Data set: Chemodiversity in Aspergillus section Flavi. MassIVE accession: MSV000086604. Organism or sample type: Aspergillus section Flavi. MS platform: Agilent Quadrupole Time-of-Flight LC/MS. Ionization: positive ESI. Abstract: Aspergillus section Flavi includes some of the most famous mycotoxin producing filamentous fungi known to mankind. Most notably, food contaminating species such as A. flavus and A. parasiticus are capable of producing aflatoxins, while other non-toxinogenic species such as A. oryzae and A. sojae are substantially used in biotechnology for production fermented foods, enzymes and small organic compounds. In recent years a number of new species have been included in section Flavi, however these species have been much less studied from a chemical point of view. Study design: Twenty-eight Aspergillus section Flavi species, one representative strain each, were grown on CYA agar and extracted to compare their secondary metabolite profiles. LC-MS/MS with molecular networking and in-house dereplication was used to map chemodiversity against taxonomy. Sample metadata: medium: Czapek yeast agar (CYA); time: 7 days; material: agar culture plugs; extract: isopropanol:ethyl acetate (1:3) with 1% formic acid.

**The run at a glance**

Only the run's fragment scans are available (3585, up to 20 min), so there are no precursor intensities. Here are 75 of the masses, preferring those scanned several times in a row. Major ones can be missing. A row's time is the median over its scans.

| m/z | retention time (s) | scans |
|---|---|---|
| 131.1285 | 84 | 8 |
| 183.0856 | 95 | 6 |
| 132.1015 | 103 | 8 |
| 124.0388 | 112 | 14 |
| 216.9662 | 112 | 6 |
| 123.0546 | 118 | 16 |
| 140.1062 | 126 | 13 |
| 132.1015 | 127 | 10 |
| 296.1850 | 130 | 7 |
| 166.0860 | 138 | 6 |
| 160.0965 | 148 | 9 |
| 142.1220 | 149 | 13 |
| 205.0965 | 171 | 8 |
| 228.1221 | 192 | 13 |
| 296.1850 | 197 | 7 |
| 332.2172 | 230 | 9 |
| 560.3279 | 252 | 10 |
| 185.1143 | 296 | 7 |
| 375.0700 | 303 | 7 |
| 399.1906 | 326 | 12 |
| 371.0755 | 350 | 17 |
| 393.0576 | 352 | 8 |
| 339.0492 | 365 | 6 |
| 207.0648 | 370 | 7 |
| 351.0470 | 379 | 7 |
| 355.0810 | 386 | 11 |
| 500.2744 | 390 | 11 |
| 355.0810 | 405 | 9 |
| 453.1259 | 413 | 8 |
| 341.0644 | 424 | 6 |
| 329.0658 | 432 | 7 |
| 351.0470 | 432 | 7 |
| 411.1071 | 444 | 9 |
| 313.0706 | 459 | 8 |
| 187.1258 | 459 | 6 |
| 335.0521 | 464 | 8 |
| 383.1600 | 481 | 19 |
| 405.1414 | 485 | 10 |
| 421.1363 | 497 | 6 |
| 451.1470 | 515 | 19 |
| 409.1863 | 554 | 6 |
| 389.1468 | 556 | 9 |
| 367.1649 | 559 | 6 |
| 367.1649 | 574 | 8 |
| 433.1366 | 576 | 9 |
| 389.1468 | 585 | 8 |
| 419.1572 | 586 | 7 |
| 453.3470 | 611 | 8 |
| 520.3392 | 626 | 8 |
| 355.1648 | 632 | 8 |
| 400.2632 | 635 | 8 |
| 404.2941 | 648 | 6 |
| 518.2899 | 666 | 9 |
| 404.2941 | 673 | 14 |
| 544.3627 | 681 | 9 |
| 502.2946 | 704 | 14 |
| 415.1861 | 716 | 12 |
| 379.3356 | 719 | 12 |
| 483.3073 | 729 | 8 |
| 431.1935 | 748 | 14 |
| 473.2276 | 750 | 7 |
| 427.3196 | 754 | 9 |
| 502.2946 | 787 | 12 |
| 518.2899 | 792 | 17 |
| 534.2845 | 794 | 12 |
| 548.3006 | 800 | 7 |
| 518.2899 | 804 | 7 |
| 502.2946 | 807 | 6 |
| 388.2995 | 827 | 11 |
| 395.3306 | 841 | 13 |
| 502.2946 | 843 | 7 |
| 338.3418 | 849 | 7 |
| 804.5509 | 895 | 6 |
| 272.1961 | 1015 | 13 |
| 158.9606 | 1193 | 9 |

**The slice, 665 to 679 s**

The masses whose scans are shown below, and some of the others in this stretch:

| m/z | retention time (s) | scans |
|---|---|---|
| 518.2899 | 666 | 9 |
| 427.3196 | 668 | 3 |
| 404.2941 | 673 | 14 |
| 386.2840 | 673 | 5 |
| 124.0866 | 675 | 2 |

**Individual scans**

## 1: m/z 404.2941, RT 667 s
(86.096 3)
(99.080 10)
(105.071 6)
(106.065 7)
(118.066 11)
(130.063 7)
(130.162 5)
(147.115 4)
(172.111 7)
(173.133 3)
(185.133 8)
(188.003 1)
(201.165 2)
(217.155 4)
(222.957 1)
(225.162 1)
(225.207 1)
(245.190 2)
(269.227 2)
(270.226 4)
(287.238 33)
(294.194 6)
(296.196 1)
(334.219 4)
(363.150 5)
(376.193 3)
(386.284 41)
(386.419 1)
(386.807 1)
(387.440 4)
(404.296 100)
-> Tentative composition C28H38NO+. This scan alone may not settle the call. (p = 0.77).
Fragment ions:
  86.096: C5H12N+
  99.080: C6H11O+
  106.065: C7H8N+
  172.111: C12H14N+
  173.133: C13H17+
  185.133: C14H17+
  245.190: C17H25O+ (loss of C11H13N)
  269.227: C20H29+ (loss of C8H9NO)
  287.238: C20H31O+ (loss of C8H7N)
  386.284: C28H36N+ (loss of H2O)
  404.296: C28H38NO+ precursor

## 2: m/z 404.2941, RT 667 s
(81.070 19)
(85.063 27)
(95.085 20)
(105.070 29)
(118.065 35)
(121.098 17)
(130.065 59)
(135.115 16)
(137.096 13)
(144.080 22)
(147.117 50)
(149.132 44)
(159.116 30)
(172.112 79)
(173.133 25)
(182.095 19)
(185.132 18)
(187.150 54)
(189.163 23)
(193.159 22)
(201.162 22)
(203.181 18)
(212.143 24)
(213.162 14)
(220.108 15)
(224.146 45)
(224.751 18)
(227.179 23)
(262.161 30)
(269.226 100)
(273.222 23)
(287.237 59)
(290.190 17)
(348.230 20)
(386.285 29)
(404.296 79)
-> Likely formula C28H37NO ([M+H]+, ion C28H38NO+). (p = 0.86).
Fragment ions:
  81.070: C6H9+
  95.085: C7H11+
  105.070: C8H9+
  118.065: C8H8N+
  130.065: C9H8N+
  137.096: C9H13O+
  144.080: C10H10N+
  147.117: C11H15+
  149.132: C11H17+
  159.116: C12H15+
  172.112: C12H14N+
  173.133: C13H17+
  182.095: C13H12N+
  185.132: C14H17+
  189.163: C14H21+
  193.159: C13H21O+
  212.143: C15H18N+ (loss of C13H20O)
  213.162: C16H21+ (loss of C12H17NO)
  227.179: C17H23+ (loss of C11H15NO)
  269.226: C20H29+ (loss of C8H9NO)
  273.222: C19H29O+ (loss of C9H9N)
  287.237: C20H31O+ (loss of C8H7N)
  290.190: C21H24N+ (loss of C7H14O)
  348.230: C24H30NO+ (loss of C4H8)
  386.285: C28H36N+ (loss of H2O)
  404.296: C28H38NO+ precursor
Structure candidates for C28H37NO [M+H]+, most likely first:
  CC1=CCC(O)C23CC=C(C(C)C)C(c4c[nH]c5ccccc45)C2C(C)CCC13C (0.27)
  none of these (0.73)

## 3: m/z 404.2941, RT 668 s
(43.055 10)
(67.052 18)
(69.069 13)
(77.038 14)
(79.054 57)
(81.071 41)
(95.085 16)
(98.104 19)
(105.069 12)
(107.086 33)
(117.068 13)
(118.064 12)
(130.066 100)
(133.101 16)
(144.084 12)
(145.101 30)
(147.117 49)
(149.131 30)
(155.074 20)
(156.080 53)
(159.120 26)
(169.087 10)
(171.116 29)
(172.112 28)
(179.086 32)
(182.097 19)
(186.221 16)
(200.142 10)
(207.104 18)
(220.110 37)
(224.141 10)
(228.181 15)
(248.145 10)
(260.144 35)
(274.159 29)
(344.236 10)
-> Likely formula C28H37NO ([M+H]+, ion C28H38NO+). (p = 0.90). Likely class: Prenol lipids. This scan alone may not settle the call.
Fragment ions:
  43.055: C3H7+
  69.069: C5H9+
  77.038: C6H5+
  79.054: C6H7+
  81.071: C6H9+
  95.085: C7H11+
  105.069: C8H9+
  107.086: C8H11+
  118.064: C8H8N+
  130.066: C9H8N+
  133.101: C10H13+
  145.101: C11H13+
  147.117: C11H15+
  149.131: C11H17+
  156.080: C11H10N+
  171.116: C13H15+
  172.112: C12H14N+
  182.097: C13H12N+
  186.221: C12H28N+
  200.142: C14H18N+
  207.104: C15H13N+•
  260.144: C19H18N+ (loss of C9H20O)
  274.159: C20H20N+ (loss of C8H18O)
  344.236: C25H30N+ (loss of C3H8O)
Structure candidates for C28H37NO [M+H]+, most likely first:
  CC1=CCC(O)C23CC=C(C(C)C)C(c4c[nH]c5ccccc45)C2C(C)CCC13C (0.26)
  Dihydrotubingensin B, CC(C)C12CCC3(C)C(C)CCC(O)C3(CC1)C1=C2Cc2[nH]c3ccccc3c2C1 (0.04)
  none of these (0.70)

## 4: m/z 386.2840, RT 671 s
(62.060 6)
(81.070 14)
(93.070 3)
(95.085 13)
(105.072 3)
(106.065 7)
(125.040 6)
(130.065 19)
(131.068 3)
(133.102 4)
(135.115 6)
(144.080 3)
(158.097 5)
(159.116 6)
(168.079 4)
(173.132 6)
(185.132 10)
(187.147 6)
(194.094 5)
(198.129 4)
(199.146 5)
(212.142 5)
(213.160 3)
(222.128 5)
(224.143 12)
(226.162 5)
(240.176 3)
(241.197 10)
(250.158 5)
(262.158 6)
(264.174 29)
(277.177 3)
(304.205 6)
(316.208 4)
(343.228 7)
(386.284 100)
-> Likely formula C28H35N ([M+H]+, ion C28H36N+). (p = 0.75).
Fragment ions:
  81.070: C6H9+
  93.070: C7H9+
  95.085: C7H11+
  106.065: C7H8N+
  130.065: C9H8N+
  133.102: C10H13+
  135.115: C10H15+
  144.080: C10H10N+
  158.097: C11H12N+
  159.116: C12H15+
  173.132: C13H17+
  185.132: C14H17+
  187.147: C14H19+ (loss of C14H17N)
  212.142: C15H18N+ (loss of C13H18)
  222.128: C16H16N+ (loss of C12H20)
  224.143: C16H18N+ (loss of C12H18)
  240.176: C17H22N+ (loss of C11H14)
  250.158: C18H20N+ (loss of C10H16)
  262.158: C19H20N+ (loss of C9H16)
  264.174: C19H22N+ (loss of C9H14)
  304.205: C22H26N+ (loss of C6H10)
  343.228: C25H29N+•
  386.284: C28H36N+ precursor

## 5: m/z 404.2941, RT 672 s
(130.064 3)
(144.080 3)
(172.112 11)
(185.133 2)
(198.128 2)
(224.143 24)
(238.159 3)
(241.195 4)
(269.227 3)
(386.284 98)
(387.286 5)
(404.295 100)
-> Likely formula C28H37NO ([M+H]+, ion C28H38NO+). (p = 0.97). Likely class: Prenol lipids.
Fragment ions:
  172.112: C12H14N+
  224.143: C16H18N+ (loss of C12H20O)
  241.195: C18H25+ (loss of C10H13NO)
  386.284: C28H36N+ (loss of H2O)
  404.295: C28H38NO+ precursor
Structure candidates for C28H37NO [M+H]+, most likely first:
  CC1=CCC(O)C23CC=C(C(C)C)C(c4c[nH]c5ccccc45)C2C(C)CCC13C (0.25)
  Dihydrotubingensin B, CC(C)C12CCC3(C)C(C)CCC(O)C3(CC1)C1=C2Cc2[nH]c3ccccc3c2C1 (0.05)
  none of these (0.70)

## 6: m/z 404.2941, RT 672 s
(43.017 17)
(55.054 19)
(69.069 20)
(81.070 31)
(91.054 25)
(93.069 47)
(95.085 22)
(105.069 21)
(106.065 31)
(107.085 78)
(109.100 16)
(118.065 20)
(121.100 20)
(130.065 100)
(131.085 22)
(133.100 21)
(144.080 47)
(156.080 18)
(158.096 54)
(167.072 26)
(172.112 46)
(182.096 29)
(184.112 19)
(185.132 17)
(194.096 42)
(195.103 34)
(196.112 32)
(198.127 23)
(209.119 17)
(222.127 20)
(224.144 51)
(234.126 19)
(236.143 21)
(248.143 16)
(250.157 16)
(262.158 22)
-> Likely formula C28H37NO ([M+H]+, ion C28H38NO+). (p = 0.80).
Fragment ions:
  43.017: C2H3O+
  55.054: C4H7+
  69.069: C5H9+
  81.070: C6H9+
  91.054: C7H7+
  93.069: C7H9+
  95.085: C7H11+
  105.069: C8H9+
  106.065: C7H8N+
  107.085: C8H11+
  109.100: C8H13+
  118.065: C8H8N+
  121.100: C9H13+
  130.065: C9H8N+
  131.085: C10H11+
  133.100: C10H13+
  144.080: C10H10N+
  156.080: C11H10N+
  158.096: C11H12N+
  167.072: C12H9N+•
  172.112: C12H14N+
  182.096: C13H12N+
  184.112: C13H14N+
  185.132: C14H17+
  194.096: C14H12N+
  195.103: C14H13N+•
  196.112: C14H14N+
  198.127: C14H16N+
  209.119: C15H15N+•
  222.127: C16H16N+ (loss of C12H22O)
  224.144: C16H18N+ (loss of C12H20O)
  234.126: C17H16N+ (loss of C11H22O)
  236.143: C17H18N+ (loss of C11H20O)
  248.143: C18H18N+ (loss of C10H20O)
  250.157: C18H20N+ (loss of C10H18O)
  262.158: C19H20N+ (loss of C9H18O)

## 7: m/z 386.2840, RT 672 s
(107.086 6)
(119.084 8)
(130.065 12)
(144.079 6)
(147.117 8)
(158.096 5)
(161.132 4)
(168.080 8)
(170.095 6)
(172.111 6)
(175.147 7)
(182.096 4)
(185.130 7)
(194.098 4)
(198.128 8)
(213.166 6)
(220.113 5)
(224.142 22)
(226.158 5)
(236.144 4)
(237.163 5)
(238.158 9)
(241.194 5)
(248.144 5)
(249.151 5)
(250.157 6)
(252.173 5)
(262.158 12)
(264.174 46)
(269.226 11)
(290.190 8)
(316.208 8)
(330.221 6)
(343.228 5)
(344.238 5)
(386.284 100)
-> Likely formula C28H35N ([M+H]+, ion C28H36N+). (p = 0.76).
Fragment ions:
  107.086: C8H11+
  119.084: C9H11+
  130.065: C9H8N+
  144.079: C10H10N+
  147.117: C11H15+
  158.096: C11H12N+
  161.132: C12H17+
  168.080: C12H10N+
  170.095: C12H12N+
  172.111: C12H14N+
  175.147: C13H19+
  182.096: C13H12N+
  198.128: C14H16N+ (loss of C14H20)
  220.113: C16H14N+ (loss of C12H22)
  224.142: C16H18N+ (loss of C12H18)
  226.158: C16H20N+ (loss of C12H16)
  237.163: C18H21+ (loss of C10H15N)
  238.158: C17H20N+ (loss of C11H16)
  241.194: C18H25+ (loss of C10H11N)
  248.144: C18H18N+ (loss of C10H18)
  249.151: C18H19N+•
  250.157: C18H20N+ (loss of C10H16)
  252.173: C18H22N+ (loss of C10H14)
  262.158: C19H20N+ (loss of C9H16)
  264.174: C19H22N+ (loss of C9H14)
  269.226: C20H29+ (loss of C8H7N)
  290.190: C21H24N+ (loss of C7H12)
  330.221: C24H28N+ (loss of C4H8)
  343.228: C25H29N+•
  344.238: C25H30N+ (loss of C3H6)
  386.284: C28H36N+ precursor

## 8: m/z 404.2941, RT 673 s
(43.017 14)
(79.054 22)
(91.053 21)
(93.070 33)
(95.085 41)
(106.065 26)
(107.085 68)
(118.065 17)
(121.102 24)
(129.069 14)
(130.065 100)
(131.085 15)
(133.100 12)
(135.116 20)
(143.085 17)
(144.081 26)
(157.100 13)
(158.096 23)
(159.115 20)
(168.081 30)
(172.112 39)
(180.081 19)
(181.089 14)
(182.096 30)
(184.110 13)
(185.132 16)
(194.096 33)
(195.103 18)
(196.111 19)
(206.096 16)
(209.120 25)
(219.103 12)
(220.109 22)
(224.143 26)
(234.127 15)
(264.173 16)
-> Likely formula C28H37NO ([M+H]+, ion C28H38NO+). (p = 0.79).
Fragment ions:
  43.017: C2H3O+
  79.054: C6H7+
  91.053: C7H7+
  93.070: C7H9+
  95.085: C7H11+
  106.065: C7H8N+
  107.085: C8H11+
  118.065: C8H8N+
  121.102: C9H13+
  129.069: C10H9+
  130.065: C9H8N+
  131.085: C10H11+
  133.100: C10H13+
  135.116: C10H15+
  143.085: C11H11+
  144.081: C10H10N+
  157.100: C12H13+
  158.096: C11H12N+
  168.081: C12H10N+
  172.112: C12H14N+
  180.081: C13H10N+
  181.089: C13H11N+•
  182.096: C13H12N+
  184.110: C13H14N+
  185.132: C14H17+
  194.096: C14H12N+
  195.103: C14H13N+•
  196.111: C14H14N+
  206.096: C15H12N+ (loss of C13H26O)
  209.120: C15H15N+•
  219.103: C16H13N+•
  224.143: C16H18N+ (loss of C12H20O)
  234.127: C17H16N+ (loss of C11H22O)
  264.173: C19H22N+ (loss of C9H16O)

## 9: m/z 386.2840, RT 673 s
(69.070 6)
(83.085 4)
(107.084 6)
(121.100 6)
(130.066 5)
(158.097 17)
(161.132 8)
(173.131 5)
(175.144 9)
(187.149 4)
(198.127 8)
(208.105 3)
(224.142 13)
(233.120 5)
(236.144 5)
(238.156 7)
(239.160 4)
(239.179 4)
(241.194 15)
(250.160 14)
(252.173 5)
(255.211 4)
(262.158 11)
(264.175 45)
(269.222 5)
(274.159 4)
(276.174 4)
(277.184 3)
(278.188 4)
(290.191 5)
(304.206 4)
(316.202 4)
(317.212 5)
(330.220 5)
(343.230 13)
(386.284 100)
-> Likely formula C28H35N ([M+H]+, ion C28H36N+). (p = 0.76).
Fragment ions:
  69.070: C5H9+
  83.085: C6H11+
  107.084: C8H11+
  121.100: C9H13+
  130.066: C9H8N+
  161.132: C12H17+
  173.131: C13H17+
  187.149: C14H19+ (loss of C14H17N)
  198.127: C14H16N+ (loss of C14H20)
  224.142: C16H18N+ (loss of C12H18)
  233.120: C17H15N+•
  236.144: C17H18N+ (loss of C11H18)
  239.179: C18H23+ (loss of C10H13N)
  241.194: C18H25+ (loss of C10H11N)
  250.160: C18H20N+ (loss of C10H16)
  252.173: C18H22N+ (loss of C10H14)
  255.211: C19H27+ (loss of C9H9N)
  262.158: C19H20N+ (loss of C9H16)
  264.175: C19H22N+ (loss of C9H14)
  274.159: C20H20N+ (loss of C8H16)
  276.174: C20H22N+ (loss of C8H14)
  278.188: C20H24N+ (loss of C8H12)
  290.191: C21H24N+ (loss of C7H12)
  304.206: C22H26N+ (loss of C6H10)
  317.212: C23H27N+•
  330.220: C24H28N+ (loss of C4H8)
  343.230: C25H29N+•
  386.284: C28H36N+ precursor

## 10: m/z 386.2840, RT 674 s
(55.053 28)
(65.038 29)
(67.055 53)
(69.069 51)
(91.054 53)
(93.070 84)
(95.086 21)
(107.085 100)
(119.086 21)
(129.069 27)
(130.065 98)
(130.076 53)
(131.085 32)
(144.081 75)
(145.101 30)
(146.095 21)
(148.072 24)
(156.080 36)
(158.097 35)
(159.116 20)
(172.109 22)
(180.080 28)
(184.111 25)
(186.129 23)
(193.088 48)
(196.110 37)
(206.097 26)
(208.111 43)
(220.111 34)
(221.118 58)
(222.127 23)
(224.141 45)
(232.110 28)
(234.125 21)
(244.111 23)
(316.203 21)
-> Ion formula C28H36N+; adduct and structure open. This ion alone may not settle the call. (p = 0.92).
Fragment ions:
  55.053: C4H7+
  65.038: C5H5+
  67.055: C5H7+
  69.069: C5H9+
  91.054: C7H7+
  93.070: C7H9+
  95.086: C7H11+
  107.085: C8H11+
  119.086: C9H11+
  129.069: C10H9+
  130.065: C9H8N+
  130.076: C10H10+•
  131.085: C10H11+
  144.081: C10H10N+
  145.101: C11H13+
  146.095: C10H12N+
  156.080: C11H10N+
  158.097: C11H12N+
  159.116: C12H15+
  180.080: C13H10N+
  184.111: C13H14N+
  193.088: C14H11N+•
  206.097: C15H12N+ (loss of C13H24)
  208.111: C15H14N+ (loss of C13H22)
  220.111: C16H14N+ (loss of C12H22)
  221.118: C16H15N+•
  222.127: C16H16N+ (loss of C12H20)
  224.141: C16H18N+ (loss of C12H18)
  232.110: C17H14N+ (loss of C11H22)
  234.125: C17H16N+ (loss of C11H20)
  244.111: C18H14N+ (loss of C10H22)
  316.203: C23H26N+ (loss of C5H10)

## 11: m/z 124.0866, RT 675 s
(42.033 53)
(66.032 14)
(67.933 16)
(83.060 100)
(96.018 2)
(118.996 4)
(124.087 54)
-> Ion formula C6H10N3+; adduct and structure open. (p = 1.00).
Fragment ions:
  42.033: C2H4N+ (loss of C4H6N2)
  83.060: C4H7N2+ (loss of C2H3N)
  124.087: C6H10N3+ precursor

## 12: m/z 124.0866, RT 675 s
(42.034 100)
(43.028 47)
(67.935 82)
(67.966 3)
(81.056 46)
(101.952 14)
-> Likely formula C6H9N3 ([M+H]+, ion C6H10N3+). (p = 0.89).
Fragment ions:
  42.034: C2H4N+ (loss of C4H6N2)
Structure candidates for C6H9N3 [M+H]+, most likely first:
  2,4,6-trimethyl-1,3,5-triazine, Cc1nc(C)nc(C)n1 (0.16)
  2-amino-4,6-dimethylpyrimidine, Cc1cc(C)nc(N)n1 (0.05)
  Cyanomethine, Cc1cc(N)nc(C)n1 (0.04)
  none of these (0.75)

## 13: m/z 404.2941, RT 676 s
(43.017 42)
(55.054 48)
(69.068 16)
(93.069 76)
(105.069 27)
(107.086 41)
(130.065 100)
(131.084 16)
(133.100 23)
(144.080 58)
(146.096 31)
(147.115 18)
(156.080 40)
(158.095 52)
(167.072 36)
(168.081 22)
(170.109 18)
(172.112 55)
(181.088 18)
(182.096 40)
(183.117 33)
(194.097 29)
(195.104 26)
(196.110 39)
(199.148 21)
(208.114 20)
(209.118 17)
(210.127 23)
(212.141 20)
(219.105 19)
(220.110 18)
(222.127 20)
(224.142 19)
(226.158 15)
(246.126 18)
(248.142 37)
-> Likely formula C28H37NO ([M+H]+, ion C28H38NO+). (p = 0.76).
Fragment ions:
  43.017: C2H3O+
  55.054: C4H7+
  93.069: C7H9+
  105.069: C8H9+
  107.086: C8H11+
  130.065: C9H8N+
  131.084: C10H11+
  133.100: C10H13+
  144.080: C10H10N+
  146.096: C10H12N+
  156.080: C11H10N+
  158.095: C11H12N+
  167.072: C12H9N+•
  168.081: C12H10N+
  170.109: C13H14+•
  172.112: C12H14N+
  181.088: C13H11N+•
  182.096: C13H12N+
  183.117: C14H15+
  194.097: C14H12N+
  195.104: C14H13N+•
  199.148: C15H19+
  209.118: C15H15N+•
  210.127: C15H16N+ (loss of C13H22O)
  219.105: C16H13N+•
  220.110: C16H14N+ (loss of C12H24O)
  222.127: C16H16N+ (loss of C12H22O)
  224.142: C16H18N+ (loss of C12H20O)
  226.158: C16H20N+ (loss of C12H18O)
  246.126: C18H16N+ (loss of C10H22O)
  248.142: C18H18N+ (loss of C10H20O)

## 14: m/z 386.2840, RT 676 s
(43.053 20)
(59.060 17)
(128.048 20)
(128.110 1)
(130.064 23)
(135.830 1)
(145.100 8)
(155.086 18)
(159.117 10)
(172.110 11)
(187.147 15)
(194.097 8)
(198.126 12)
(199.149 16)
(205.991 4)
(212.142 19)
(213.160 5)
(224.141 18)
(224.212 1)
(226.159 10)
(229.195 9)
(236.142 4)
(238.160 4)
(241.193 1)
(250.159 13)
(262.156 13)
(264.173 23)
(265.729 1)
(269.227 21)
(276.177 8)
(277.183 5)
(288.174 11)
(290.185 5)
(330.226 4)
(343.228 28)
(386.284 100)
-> Tentative composition C28H36N+. This ion alone may not settle the call. (p = 0.86).
Fragment ions:
  130.064: C9H8N+
  145.100: C11H13+
  155.086: C12H11+
  159.117: C12H15+
  172.110: C12H14N+
  187.147: C14H19+ (loss of C14H17N)
  194.097: C14H12N+ (loss of C14H24)
  198.126: C14H16N+ (loss of C14H20)
  199.149: C15H19+ (loss of C13H17N)
  212.142: C15H18N+ (loss of C13H18)
  226.159: C16H20N+ (loss of C12H16)
  229.195: C17H25+ (loss of C11H11N)
  236.142: C17H18N+ (loss of C11H18)
  250.159: C18H20N+ (loss of C10H16)
  262.156: C19H20N+ (loss of C9H16)
  264.173: C19H22N+ (loss of C9H14)
  269.227: C20H29+ (loss of C8H7N)
  277.183: C20H23N+•
  288.174: C21H22N+ (loss of C7H14)
  343.228: C25H29N+•
  386.284: C28H36N+ precursor

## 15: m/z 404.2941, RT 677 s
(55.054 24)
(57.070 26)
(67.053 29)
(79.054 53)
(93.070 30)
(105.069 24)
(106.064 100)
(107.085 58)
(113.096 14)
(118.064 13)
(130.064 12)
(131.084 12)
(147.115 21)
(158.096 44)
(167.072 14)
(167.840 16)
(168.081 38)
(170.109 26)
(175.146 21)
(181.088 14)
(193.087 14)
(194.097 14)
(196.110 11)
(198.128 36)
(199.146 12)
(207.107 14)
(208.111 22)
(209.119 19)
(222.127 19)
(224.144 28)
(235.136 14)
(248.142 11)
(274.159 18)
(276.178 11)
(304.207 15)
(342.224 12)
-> Likely formula C28H37NO ([M+H]+, ion C28H38NO+). (p = 0.90). Likely class: Prenol lipids. This scan alone may not settle the call.
Fragment ions:
  55.054: C4H7+
  57.070: C4H9+
  67.053: C5H7+
  79.054: C6H7+
  93.070: C7H9+
  105.069: C8H9+
  106.064: C7H8N+
  107.085: C8H11+
  113.096: C7H13O+
  118.064: C8H8N+
  130.064: C9H8N+
  131.084: C10H11+
  158.096: C11H12N+
  167.072: C12H9N+•
  168.081: C12H10N+
  170.109: C13H14+•
  181.088: C13H11N+•
  193.087: C14H11N+•
  194.097: C14H12N+
  196.110: C14H14N+
  198.128: C14H16N+
  199.146: C15H19+
  208.111: C15H14N+ (loss of C13H24O)
  209.119: C15H15N+•
  222.127: C16H16N+ (loss of C12H22O)
  235.136: C17H17N+•
  248.142: C18H18N+ (loss of C10H20O)
  274.159: C20H20N+ (loss of C8H18O)
  304.207: C22H26N+ (loss of C6H12O)
Structure candidates for C28H37NO [M+H]+, most likely first:
  CC1=CCC(O)C23CC=C(C(C)C)C(c4c[nH]c5ccccc45)C2C(C)CCC13C (0.26)
  Dihydrotubingensin B, CC(C)C12CCC3(C)C(C)CCC(O)C3(CC1)C1=C2Cc2[nH]c3ccccc3c2C1 (0.04)
  none of these (0.70)

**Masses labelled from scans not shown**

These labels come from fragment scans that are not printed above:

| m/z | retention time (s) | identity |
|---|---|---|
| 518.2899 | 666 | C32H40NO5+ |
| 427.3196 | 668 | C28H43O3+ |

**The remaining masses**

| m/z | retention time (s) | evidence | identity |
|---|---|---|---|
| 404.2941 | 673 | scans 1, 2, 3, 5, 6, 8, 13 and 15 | probably C28H37NO [M+H]+ |
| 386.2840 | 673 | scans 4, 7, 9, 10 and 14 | probably C28H35N [M+H]+ |
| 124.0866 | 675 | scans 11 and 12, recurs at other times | probably C6H9N3 [M+H]+ (perhaps background, or a peak's tail) |